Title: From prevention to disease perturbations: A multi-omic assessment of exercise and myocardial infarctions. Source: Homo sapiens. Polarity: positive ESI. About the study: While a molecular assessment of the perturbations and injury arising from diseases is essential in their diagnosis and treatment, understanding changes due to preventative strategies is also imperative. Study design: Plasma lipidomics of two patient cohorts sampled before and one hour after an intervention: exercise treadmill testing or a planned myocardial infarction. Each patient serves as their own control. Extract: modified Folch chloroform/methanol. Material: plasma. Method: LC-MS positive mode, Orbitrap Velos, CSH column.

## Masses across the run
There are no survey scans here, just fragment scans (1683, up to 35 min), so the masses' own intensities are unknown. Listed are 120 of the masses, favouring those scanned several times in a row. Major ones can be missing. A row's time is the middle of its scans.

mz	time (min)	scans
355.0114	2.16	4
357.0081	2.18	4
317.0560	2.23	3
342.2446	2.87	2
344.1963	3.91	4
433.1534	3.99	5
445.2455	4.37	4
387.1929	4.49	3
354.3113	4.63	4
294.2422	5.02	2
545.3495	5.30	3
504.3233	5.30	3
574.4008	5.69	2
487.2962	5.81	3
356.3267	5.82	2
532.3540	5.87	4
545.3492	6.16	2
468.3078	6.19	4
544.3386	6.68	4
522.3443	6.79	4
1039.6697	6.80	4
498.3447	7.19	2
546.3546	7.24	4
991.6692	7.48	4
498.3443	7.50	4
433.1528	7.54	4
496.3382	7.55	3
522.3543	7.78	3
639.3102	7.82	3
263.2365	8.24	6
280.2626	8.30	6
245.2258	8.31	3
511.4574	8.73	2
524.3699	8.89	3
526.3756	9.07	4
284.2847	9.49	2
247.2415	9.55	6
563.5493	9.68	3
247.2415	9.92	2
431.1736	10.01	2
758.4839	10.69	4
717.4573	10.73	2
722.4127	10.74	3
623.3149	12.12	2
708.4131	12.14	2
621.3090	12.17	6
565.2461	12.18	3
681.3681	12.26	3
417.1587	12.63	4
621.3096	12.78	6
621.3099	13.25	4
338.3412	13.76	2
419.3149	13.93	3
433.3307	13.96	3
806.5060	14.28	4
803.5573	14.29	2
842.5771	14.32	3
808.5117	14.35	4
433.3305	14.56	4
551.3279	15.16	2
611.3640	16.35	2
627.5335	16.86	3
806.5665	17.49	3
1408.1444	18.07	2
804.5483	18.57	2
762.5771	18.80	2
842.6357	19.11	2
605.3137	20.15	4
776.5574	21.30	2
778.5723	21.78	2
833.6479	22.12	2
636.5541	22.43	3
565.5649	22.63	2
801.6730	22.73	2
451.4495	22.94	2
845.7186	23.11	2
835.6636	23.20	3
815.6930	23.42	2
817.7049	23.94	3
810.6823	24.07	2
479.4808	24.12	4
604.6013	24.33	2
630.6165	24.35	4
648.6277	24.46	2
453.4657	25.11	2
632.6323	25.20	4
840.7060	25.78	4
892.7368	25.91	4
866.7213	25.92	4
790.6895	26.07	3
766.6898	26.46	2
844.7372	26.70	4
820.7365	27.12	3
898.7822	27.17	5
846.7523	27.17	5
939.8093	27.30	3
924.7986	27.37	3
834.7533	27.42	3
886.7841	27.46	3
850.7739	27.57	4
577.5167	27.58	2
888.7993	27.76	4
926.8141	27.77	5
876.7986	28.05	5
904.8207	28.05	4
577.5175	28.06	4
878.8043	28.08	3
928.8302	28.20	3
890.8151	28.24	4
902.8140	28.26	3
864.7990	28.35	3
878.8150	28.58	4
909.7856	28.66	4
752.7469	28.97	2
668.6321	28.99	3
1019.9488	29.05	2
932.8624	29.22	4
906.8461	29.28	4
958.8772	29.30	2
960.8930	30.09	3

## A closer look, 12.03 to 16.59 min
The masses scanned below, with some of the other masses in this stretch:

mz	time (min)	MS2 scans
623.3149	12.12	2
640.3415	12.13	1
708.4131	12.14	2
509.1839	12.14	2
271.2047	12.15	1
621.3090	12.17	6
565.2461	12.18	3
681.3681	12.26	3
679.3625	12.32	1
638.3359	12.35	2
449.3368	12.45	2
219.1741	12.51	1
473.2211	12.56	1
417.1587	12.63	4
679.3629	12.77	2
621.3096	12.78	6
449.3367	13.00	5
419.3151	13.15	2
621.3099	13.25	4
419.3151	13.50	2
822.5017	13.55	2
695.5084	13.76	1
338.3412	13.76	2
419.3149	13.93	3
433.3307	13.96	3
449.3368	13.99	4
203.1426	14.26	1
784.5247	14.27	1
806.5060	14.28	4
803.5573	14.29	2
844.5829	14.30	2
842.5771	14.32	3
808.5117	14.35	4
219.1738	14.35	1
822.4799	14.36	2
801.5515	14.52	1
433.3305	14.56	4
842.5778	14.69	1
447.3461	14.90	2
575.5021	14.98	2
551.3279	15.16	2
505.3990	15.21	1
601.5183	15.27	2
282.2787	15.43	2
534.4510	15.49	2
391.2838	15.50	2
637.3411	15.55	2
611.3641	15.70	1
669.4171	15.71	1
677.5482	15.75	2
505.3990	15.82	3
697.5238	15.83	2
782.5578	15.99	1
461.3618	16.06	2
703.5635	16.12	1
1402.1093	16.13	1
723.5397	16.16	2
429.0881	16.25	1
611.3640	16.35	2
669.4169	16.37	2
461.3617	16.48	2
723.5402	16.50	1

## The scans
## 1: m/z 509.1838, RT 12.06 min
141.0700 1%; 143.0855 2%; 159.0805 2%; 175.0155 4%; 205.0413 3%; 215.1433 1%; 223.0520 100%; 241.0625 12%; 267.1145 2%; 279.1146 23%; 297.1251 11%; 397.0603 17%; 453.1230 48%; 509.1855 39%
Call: Reads as metal adduct ion. Confidence 0.66.

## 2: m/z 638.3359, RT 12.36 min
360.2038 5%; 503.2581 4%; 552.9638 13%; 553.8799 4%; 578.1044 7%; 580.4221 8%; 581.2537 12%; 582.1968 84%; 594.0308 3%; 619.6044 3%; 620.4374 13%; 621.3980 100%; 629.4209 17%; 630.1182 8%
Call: Tentative composition C33H54NO7P2+. This ion alone may not settle the call. Some main peaks are unassigned, so the spectrum may be mixed.

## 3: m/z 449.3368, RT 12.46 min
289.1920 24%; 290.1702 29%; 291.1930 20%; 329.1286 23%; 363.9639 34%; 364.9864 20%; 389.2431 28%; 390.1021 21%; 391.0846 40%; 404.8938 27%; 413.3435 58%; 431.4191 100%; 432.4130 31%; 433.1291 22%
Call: Tentative composition C26H45N2O4+. This scan alone may not settle the call.

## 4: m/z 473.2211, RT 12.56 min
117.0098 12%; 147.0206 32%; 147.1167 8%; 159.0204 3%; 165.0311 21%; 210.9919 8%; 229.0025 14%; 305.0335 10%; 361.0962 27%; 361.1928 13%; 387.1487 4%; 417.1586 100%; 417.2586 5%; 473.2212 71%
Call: Candidate ion formulas, none certain: C23H39O6P2+ 0.27. Mass differences fit C4H8 to 417.1586. Small ions: 147.1167 C11H15+.

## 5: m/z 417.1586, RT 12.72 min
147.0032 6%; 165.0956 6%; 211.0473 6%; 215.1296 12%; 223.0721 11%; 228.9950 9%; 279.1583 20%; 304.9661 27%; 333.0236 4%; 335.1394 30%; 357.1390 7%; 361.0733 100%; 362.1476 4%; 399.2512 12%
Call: Tentative composition C19H31O6P2+. This scan alone may not settle the call. Some main peaks are unassigned, so the spectrum may be mixed.

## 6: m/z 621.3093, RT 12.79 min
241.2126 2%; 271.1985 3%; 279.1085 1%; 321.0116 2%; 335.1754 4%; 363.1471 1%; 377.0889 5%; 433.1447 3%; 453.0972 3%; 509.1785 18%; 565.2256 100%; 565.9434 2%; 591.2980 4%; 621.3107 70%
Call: The ion is C33H51O7P2+. This scan alone may not settle the call. Some main peaks are unassigned, so the spectrum may be mixed.

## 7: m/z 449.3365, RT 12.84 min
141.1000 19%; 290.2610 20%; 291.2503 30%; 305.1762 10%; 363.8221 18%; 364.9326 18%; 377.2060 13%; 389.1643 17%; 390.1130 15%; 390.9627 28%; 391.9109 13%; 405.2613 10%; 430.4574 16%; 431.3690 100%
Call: Tentative composition C26H45N2O4+. This scan alone may not settle the call. Some main peaks are unassigned, so the spectrum may be mixed.

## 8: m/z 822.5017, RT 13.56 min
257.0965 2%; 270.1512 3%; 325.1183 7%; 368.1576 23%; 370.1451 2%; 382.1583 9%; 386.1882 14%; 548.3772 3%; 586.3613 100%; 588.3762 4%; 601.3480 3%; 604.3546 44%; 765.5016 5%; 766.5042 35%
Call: C48H69N3NaO7+; most likely C48H69N3O7 as [M+Na]+. No structure assigned. This scan alone may not settle the call. Confidence 0.83.
Structure candidates for C48H69N3O7 [M+Na]+, most likely first: CC(C)(C)c1cc(Cn2c(=O)n(Cc3cc(C(C)(C)C)c(O)c(C(C)(C)C)c3)c(=O)n(Cc3cc(C(C)(C)C)c(O)c(C(C)(C)CO)c3)c2=O)cc(C(C)(C)C)c1O (in silico) (0.05); CC(C)(C)c1cc(Cn2c(=O)n(Cc3cc(C(C)(C)C)c(O)c(C(C)(C)C)c3)c(=O)n(C(O)c3cc(C(C)(C)C)c(O)c(C(C)(C)C)c3)c2=O)cc(C(C)(C)C)c1O (in silico) (0.03); CC(C)(C)c1cc(Cn2c(=O)n(Cc3cc(C(C)(C)C)c(O)c(C(C)(C)C)c3)c(=O)n(Cc3cc(C(C)(C)C)c(O)c(C(C)(C)C)c3O)c2=O)cc(C(C)(C)C)c1O (in silico) (0.03); not listed (0.89)
Assigned peaks: 368.1576 C18H23N3NaO4+; 604.3546 C39H49NaO4+•; 766.5042 C47H69NNaO6+ (loss of CN2O)

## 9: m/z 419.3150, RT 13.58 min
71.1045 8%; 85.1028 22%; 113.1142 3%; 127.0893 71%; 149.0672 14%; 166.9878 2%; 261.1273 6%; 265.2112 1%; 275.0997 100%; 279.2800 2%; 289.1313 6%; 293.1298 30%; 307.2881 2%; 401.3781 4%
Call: The ion is C26H43O4+. This scan alone may not settle the call. Some main peaks are unassigned, so the spectrum may be mixed.

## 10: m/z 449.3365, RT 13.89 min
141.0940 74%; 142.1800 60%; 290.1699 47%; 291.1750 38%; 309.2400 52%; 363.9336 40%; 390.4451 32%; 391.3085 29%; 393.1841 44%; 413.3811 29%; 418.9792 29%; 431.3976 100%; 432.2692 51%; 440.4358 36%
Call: Tentative composition C26H45N2O4+. This scan alone may not settle the call. Some main peaks are unassigned, so the spectrum may be mixed.

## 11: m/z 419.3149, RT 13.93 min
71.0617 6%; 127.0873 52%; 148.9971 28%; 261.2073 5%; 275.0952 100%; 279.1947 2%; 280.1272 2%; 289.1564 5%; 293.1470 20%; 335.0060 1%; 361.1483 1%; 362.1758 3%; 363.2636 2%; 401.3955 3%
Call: The ion is C26H43O4+. This scan alone may not settle the call. Some main peaks are unassigned, so the spectrum may be mixed.

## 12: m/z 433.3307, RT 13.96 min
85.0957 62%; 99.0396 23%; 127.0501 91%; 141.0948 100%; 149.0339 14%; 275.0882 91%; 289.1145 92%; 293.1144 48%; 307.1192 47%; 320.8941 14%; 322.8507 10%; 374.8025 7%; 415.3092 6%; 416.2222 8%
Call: Tentative composition C27H45O4+. This scan alone may not settle the call. Some main peaks are unassigned, so the spectrum may be mixed.

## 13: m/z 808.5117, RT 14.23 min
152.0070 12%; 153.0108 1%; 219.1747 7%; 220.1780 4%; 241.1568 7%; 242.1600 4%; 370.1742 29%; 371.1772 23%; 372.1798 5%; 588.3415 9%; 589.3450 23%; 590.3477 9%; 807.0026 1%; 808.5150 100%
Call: Tentative composition C48H69N3NaO6+. The selected precursor is its M+2 isotope peak. Confidence 0.59.

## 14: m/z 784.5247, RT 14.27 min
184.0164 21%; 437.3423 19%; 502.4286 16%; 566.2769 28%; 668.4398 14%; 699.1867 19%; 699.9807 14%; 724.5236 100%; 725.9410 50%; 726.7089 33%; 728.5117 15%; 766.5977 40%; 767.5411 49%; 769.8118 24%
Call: Tentative composition C48H70N3O6+. This ion alone may not settle the call. Some main peaks are unassigned, so the spectrum may be mixed.

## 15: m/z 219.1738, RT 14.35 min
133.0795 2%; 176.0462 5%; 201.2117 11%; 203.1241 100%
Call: Tentative composition C15H23O+. This scan alone may not settle the call. Some main peaks are unassigned, so the spectrum may be mixed.

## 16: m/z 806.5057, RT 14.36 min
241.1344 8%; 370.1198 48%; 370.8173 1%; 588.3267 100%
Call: C48H69N3NaO6+; most likely C48H69N3O6 as [M+Na]+. No structure assigned. Confidence 0.75. Class: Benzene and substituted derivatives. This scan alone may not settle the call.
Assigned peaks: 241.1344 C15H17N2O+; 588.3267 C34H47NNaO6+

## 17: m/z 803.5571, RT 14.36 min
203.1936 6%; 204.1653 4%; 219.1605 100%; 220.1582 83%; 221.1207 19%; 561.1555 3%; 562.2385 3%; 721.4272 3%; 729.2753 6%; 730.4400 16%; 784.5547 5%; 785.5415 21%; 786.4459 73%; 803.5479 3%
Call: Tentative composition C48H73N4O6+. The selected precursor is its M+2 isotope peak.

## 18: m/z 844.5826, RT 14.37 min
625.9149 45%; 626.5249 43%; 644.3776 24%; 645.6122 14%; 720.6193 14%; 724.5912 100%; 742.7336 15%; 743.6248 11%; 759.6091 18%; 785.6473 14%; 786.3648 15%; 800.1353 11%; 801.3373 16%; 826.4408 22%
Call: Probably PE 44:8, C49H82NO8P, as [M+H]+.

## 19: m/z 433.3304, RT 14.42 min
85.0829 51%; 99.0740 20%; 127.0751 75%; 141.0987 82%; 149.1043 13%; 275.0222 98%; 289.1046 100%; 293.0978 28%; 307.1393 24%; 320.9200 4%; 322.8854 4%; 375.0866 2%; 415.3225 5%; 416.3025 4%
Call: Tentative composition C27H45O4+. Some main peaks are unassigned, so the spectrum may be mixed.

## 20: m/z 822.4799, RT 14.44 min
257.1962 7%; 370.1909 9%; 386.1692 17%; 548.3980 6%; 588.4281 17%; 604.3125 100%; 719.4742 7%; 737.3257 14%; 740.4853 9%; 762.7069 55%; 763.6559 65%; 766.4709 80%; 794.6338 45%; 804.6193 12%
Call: [M+K]+ of C48H69N3O6; a weak lead is Irganox 3114, CC(C)(C)c1cc(Cn2c(=O)n(Cc3cc(C(C)(C)C)c(O)c(C(C)(C)C)c3)c(=O)n(Cc3cc(C(C)(C)C)c(O)c(C(C)(C)C)c3)c2=O)cc(C(C)(C)C)c1O or something close to it. This ion alone may not settle the call. Confidence 0.58.
Assigned peaks: 370.1909 C24H24N3O+; 604.3125 C33H47KN3O5+; 740.4853 C47H66NO6+ (loss of CH3KN2); 766.4709 C46H67KN2O5+•

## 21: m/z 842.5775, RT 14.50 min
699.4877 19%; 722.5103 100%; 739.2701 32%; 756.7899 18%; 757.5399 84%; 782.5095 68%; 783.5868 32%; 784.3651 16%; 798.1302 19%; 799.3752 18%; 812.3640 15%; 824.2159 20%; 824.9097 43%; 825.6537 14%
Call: Tentative composition C50H76N5O6+. This ion alone may not settle the call. Confidence 0.63.
Assigned peaks: 699.4877 C48H63N2O2+; 722.5103 C43H68N3O6+ (loss of C7H8N2); 782.5095 C48H68N3O6+ (loss of C2H8N2)

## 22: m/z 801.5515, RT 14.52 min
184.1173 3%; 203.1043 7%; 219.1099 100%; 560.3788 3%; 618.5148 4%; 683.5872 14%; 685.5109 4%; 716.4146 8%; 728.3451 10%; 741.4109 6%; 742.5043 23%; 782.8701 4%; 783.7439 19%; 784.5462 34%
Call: [M+NH4]+ of C48H69N3O6; a weak lead is Irganox 3114, CC(C)(C)c1cc(Cn2c(=O)n(Cc3cc(C(C)(C)C)c(O)c(C(C)(C)C)c3)c(=O)n(Cc3cc(C(C)(C)C)c(O)c(C(C)(C)C)c3)c2=O)cc(C(C)(C)C)c1O or something close to it. This scan alone may not settle the call. Confidence 0.67.
Structure candidates for C48H69N3O6 [M+NH4]+, most likely first: Irganox 3114, CC(C)(C)c1cc(Cn2c(=O)n(Cc3cc(C(C)(C)C)c(O)c(C(C)(C)C)c3)c(=O)n(Cc3cc(C(C)(C)C)c(O)c(C(C)(C)C)c3)c2=O)cc(C(C)(C)C)c1O (0.28); not listed (0.72)
Assigned peaks: 742.5043 C47H68NO6+ (loss of CH5N3); 784.5462 C48H72N4O5+•

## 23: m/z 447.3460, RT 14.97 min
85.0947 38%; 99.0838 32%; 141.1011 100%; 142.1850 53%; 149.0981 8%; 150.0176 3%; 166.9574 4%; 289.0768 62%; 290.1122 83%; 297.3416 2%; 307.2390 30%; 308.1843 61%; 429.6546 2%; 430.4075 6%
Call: The ion is C28H47O4+. This scan alone may not settle the call. Some main peaks are unassigned, so the spectrum may be mixed.

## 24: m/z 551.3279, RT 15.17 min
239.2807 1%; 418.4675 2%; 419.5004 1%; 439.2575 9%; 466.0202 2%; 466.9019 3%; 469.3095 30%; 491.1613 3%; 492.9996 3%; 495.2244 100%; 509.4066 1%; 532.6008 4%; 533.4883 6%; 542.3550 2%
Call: The ion is C34H48O4P+. This scan alone may not settle the call. Some main peaks are unassigned, so the spectrum may be mixed.

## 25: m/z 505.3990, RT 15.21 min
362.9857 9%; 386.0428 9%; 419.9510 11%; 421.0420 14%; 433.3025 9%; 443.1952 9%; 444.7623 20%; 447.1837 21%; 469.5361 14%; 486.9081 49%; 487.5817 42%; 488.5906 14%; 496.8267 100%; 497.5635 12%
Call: Reads as siloxane background ion. This scan alone may not settle the call. Confidence 0.93.

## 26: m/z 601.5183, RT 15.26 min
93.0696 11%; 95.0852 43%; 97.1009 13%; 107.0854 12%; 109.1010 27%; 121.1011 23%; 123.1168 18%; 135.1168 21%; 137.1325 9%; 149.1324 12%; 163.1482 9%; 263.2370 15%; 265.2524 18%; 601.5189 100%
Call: C39H69O4+; most likely C39H70O5 as [M+H-H2O]+. No structure assigned. Confidence 0.84.
Assigned peaks: 93.0696 C7H9+; 95.0852 C7H11+; 97.1009 C7H13+; 107.0854 C8H11+; 109.1010 C8H13+; 121.1011 C9H13+; 123.1168 C9H15+; 135.1168 C10H15+; 137.1325 C10H17+; 149.1324 C11H17+; 163.1482 C12H19+; 263.2370 C18H31O+; 265.2524 C18H33O+; 601.5189 C39H69O4+ precursor

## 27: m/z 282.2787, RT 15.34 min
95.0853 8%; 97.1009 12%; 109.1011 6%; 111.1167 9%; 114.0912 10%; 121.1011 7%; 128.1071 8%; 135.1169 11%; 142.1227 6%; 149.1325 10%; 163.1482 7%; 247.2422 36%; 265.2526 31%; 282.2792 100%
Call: A weak lead: FA 18:1 amide, C18H35NO, [M+H]+. Confidence 0.61.
Assigned peaks: 95.0853 C7H11+ (loss of C11H25NO); 97.1009 C7H13+ (loss of C11H23NO); 109.1011 C8H13+ (loss of C10H23NO); 111.1167 C8H15+ (loss of C10H21NO); 114.0912 C6H12NO+ (loss of C12H24); 121.1011 C9H13+; 128.1071 C7H14NO+ (loss of C11H22); 135.1169 C10H15+; 142.1227 C8H16NO+ (loss of C10H20); 149.1325 C11H17+; 247.2422 C18H31+ (loss of H2O + NH3); 265.2526 C18H33O+ (loss of NH3); 282.2792 C18H36NO+ precursor

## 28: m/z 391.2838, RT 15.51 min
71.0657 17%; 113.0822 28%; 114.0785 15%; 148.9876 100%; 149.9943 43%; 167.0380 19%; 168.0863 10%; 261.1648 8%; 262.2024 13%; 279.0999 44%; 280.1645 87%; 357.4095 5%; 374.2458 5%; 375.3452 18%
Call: Tentative composition C24H39O4+. Some main peaks are unassigned, so the spectrum may be mixed.

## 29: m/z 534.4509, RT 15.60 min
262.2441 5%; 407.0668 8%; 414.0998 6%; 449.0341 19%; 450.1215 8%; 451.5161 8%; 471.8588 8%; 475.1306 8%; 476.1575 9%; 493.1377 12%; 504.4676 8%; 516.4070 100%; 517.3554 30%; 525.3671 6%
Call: Tentative composition C33H60NO4+. Some main peaks are unassigned, so the spectrum may be mixed.

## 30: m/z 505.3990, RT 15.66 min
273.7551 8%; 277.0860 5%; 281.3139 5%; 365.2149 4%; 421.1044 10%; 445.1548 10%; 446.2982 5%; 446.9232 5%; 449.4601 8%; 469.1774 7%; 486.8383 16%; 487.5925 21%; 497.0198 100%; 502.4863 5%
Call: Reads as siloxane background ion. This scan alone may not settle the call. Confidence 0.93.

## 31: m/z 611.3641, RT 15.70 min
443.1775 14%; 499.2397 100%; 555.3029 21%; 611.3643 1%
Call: Tentative composition C40H52O3P+. Confidence 0.66.
Structure candidates for C40H51O3P [M+H]+, most likely first: CC(C)(C)c1ccc(OP(Oc2ccc(-c3ccccc3)cc2)Oc2ccc(C(C)(C)C)cc2C(C)(C)C)c(C(C)(C)C)c1 (in silico) (0.10); not listed (0.90)
Assigned peaks: 443.1775 C28H28O3P+ (loss of C12H24); 499.2397 C32H36O3P+ (loss of C8H16); 555.3029 C36H44O3P+ (loss of C4H8); 611.3643 C40H52O3P+ precursor

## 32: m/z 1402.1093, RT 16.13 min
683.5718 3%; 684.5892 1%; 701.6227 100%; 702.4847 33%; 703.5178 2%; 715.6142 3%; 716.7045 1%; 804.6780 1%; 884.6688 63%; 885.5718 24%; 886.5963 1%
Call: The ion is C78H155N4O12P2+. This ion alone may not settle the call. Some main peaks are unassigned, so the spectrum may be mixed.

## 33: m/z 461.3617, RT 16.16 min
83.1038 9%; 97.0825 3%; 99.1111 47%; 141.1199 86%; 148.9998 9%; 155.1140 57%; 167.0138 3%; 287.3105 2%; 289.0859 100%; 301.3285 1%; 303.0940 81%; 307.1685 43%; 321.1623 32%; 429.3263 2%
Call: The ion is C29H49O4+. This scan alone may not settle the call. Some main peaks are unassigned, so the spectrum may be mixed.

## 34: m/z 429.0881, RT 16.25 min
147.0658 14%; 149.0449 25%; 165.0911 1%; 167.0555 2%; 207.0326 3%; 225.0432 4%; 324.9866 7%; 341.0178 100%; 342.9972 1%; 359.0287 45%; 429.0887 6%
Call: Reads as siloxane background ion. Confidence 0.95.

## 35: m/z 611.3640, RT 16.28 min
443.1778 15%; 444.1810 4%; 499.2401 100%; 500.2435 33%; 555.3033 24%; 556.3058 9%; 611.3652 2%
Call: Tentative composition C40H52O3P+. Confidence 0.66.
Structure candidates for C40H51O3P [M+H]+, most likely first: CC(C)(C)c1ccc(OP(Oc2ccc(-c3ccccc3)cc2)Oc2ccc(C(C)(C)C)cc2C(C)(C)C)c(C(C)(C)C)c1 (in silico) (0.10); not listed (0.90)
Assigned peaks: 443.1778 C28H28O3P+ (loss of C12H24); 499.2401 C32H36O3P+ (loss of C8H16); 555.3033 C36H44O3P+ (loss of C4H8); 611.3652 C40H52O3P+ precursor

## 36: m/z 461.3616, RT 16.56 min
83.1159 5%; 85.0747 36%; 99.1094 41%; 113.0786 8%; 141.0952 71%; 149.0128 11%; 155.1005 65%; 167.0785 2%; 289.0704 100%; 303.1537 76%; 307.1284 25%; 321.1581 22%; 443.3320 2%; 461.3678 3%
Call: The ion is C29H49O4+. This scan alone may not settle the call. Some main peaks are unassigned, so the spectrum may be mixed.

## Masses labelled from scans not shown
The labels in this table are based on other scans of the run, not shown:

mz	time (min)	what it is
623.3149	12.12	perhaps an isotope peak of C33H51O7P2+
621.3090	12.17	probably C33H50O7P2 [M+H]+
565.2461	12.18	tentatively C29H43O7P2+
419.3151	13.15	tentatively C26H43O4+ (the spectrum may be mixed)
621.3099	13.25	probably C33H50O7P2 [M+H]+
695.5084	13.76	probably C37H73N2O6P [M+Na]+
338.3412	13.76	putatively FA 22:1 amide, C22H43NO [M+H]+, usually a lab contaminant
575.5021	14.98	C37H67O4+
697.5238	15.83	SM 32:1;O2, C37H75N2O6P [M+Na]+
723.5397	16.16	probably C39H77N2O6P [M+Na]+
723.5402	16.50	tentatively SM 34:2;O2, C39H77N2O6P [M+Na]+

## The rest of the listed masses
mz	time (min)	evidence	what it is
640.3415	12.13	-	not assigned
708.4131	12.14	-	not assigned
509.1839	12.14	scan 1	probably a metal adduct ion
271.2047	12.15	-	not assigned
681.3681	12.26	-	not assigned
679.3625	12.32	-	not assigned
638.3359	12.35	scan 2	tentatively C33H54NO7P2+ (the spectrum may be mixed)
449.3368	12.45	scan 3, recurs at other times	tentatively C26H45N2O4+ (perhaps background, or a peak's tail)
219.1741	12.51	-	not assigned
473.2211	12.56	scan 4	not assigned
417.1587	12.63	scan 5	tentatively C19H31O6P2+ (the spectrum may be mixed)
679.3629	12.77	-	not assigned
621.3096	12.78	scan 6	probably C33H51O7P2+ (the spectrum may be mixed)
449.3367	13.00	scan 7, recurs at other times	tentatively C26H45N2O4+ (the spectrum may be mixed) (perhaps background, or a peak's tail)
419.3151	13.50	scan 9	probably C26H43O4+ (the spectrum may be mixed)
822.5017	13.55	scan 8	probably C48H69N3O7 [M+Na]+
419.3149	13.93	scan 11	probably C26H43O4+ (the spectrum may be mixed)
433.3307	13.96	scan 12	tentatively C27H45O4+ (the spectrum may be mixed)
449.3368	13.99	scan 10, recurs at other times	tentatively C26H45N2O4+ (the spectrum may be mixed) (perhaps background, or a peak's tail)
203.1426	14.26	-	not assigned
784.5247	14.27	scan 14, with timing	probably [M+H]+ of the molecule that gives 806.5060 (C48H69N3O6)
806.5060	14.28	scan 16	probably C48H69N3O6 [M+Na]+
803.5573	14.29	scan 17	perhaps an isotope peak of C48H73N4O6+
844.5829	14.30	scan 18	likely PE 44:8, C49H82NO8P [M+H]+
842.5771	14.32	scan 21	tentatively C50H76N5O6+
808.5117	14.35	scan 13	perhaps an isotope peak of C48H69N3NaO6+
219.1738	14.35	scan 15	tentatively C15H23O+ (the spectrum may be mixed)
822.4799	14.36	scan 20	tentatively Irganox 3114 or an isomer, C48H69N3O6 [M+K]+, usually a lab contaminant
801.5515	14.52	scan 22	tentatively Irganox 3114 or an isomer, C48H69N3O6 [M+NH4]+, usually a lab contaminant
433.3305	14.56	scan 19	tentatively C27H45O4+ (the spectrum may be mixed)
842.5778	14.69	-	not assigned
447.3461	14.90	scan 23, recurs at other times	probably C28H47O4+ (the spectrum may be mixed) (perhaps background, or a peak's tail)
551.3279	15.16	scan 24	probably C34H48O4P+ (the spectrum may be mixed)
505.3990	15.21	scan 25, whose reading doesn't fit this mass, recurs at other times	not assigned (perhaps background, or a peak's tail)
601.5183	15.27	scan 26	probably C39H70O5 [M+H-H2O]+
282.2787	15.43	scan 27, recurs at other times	tentatively FA 18:1 amide, C18H35NO [M+H]+, usually a lab contaminant (perhaps background, or a peak's tail)
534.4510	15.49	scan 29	tentatively C33H60NO4+ (the spectrum may be mixed)
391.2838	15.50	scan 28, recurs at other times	tentatively C24H39O4+ (the spectrum may be mixed) (perhaps background, or a peak's tail)
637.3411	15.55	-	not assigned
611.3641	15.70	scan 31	tentatively C40H52O3P+
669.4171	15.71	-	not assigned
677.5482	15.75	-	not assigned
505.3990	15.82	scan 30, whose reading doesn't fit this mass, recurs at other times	not assigned (perhaps background, or a peak's tail)
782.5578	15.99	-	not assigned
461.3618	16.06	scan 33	probably C29H49O4+ (the spectrum may be mixed)
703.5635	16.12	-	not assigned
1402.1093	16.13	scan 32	probably C78H155N4O12P2+ (the spectrum may be mixed)
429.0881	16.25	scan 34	probably a siloxane background ion
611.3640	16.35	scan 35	tentatively C40H52O3P+
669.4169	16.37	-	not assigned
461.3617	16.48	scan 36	probably C29H49O4+ (the spectrum may be mixed)

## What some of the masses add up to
- At 14.28 min, 2 masses probably come from one molecule, C48H69N3O6: 806.5060 [M+Na]+ and 784.5247 [M+H]+.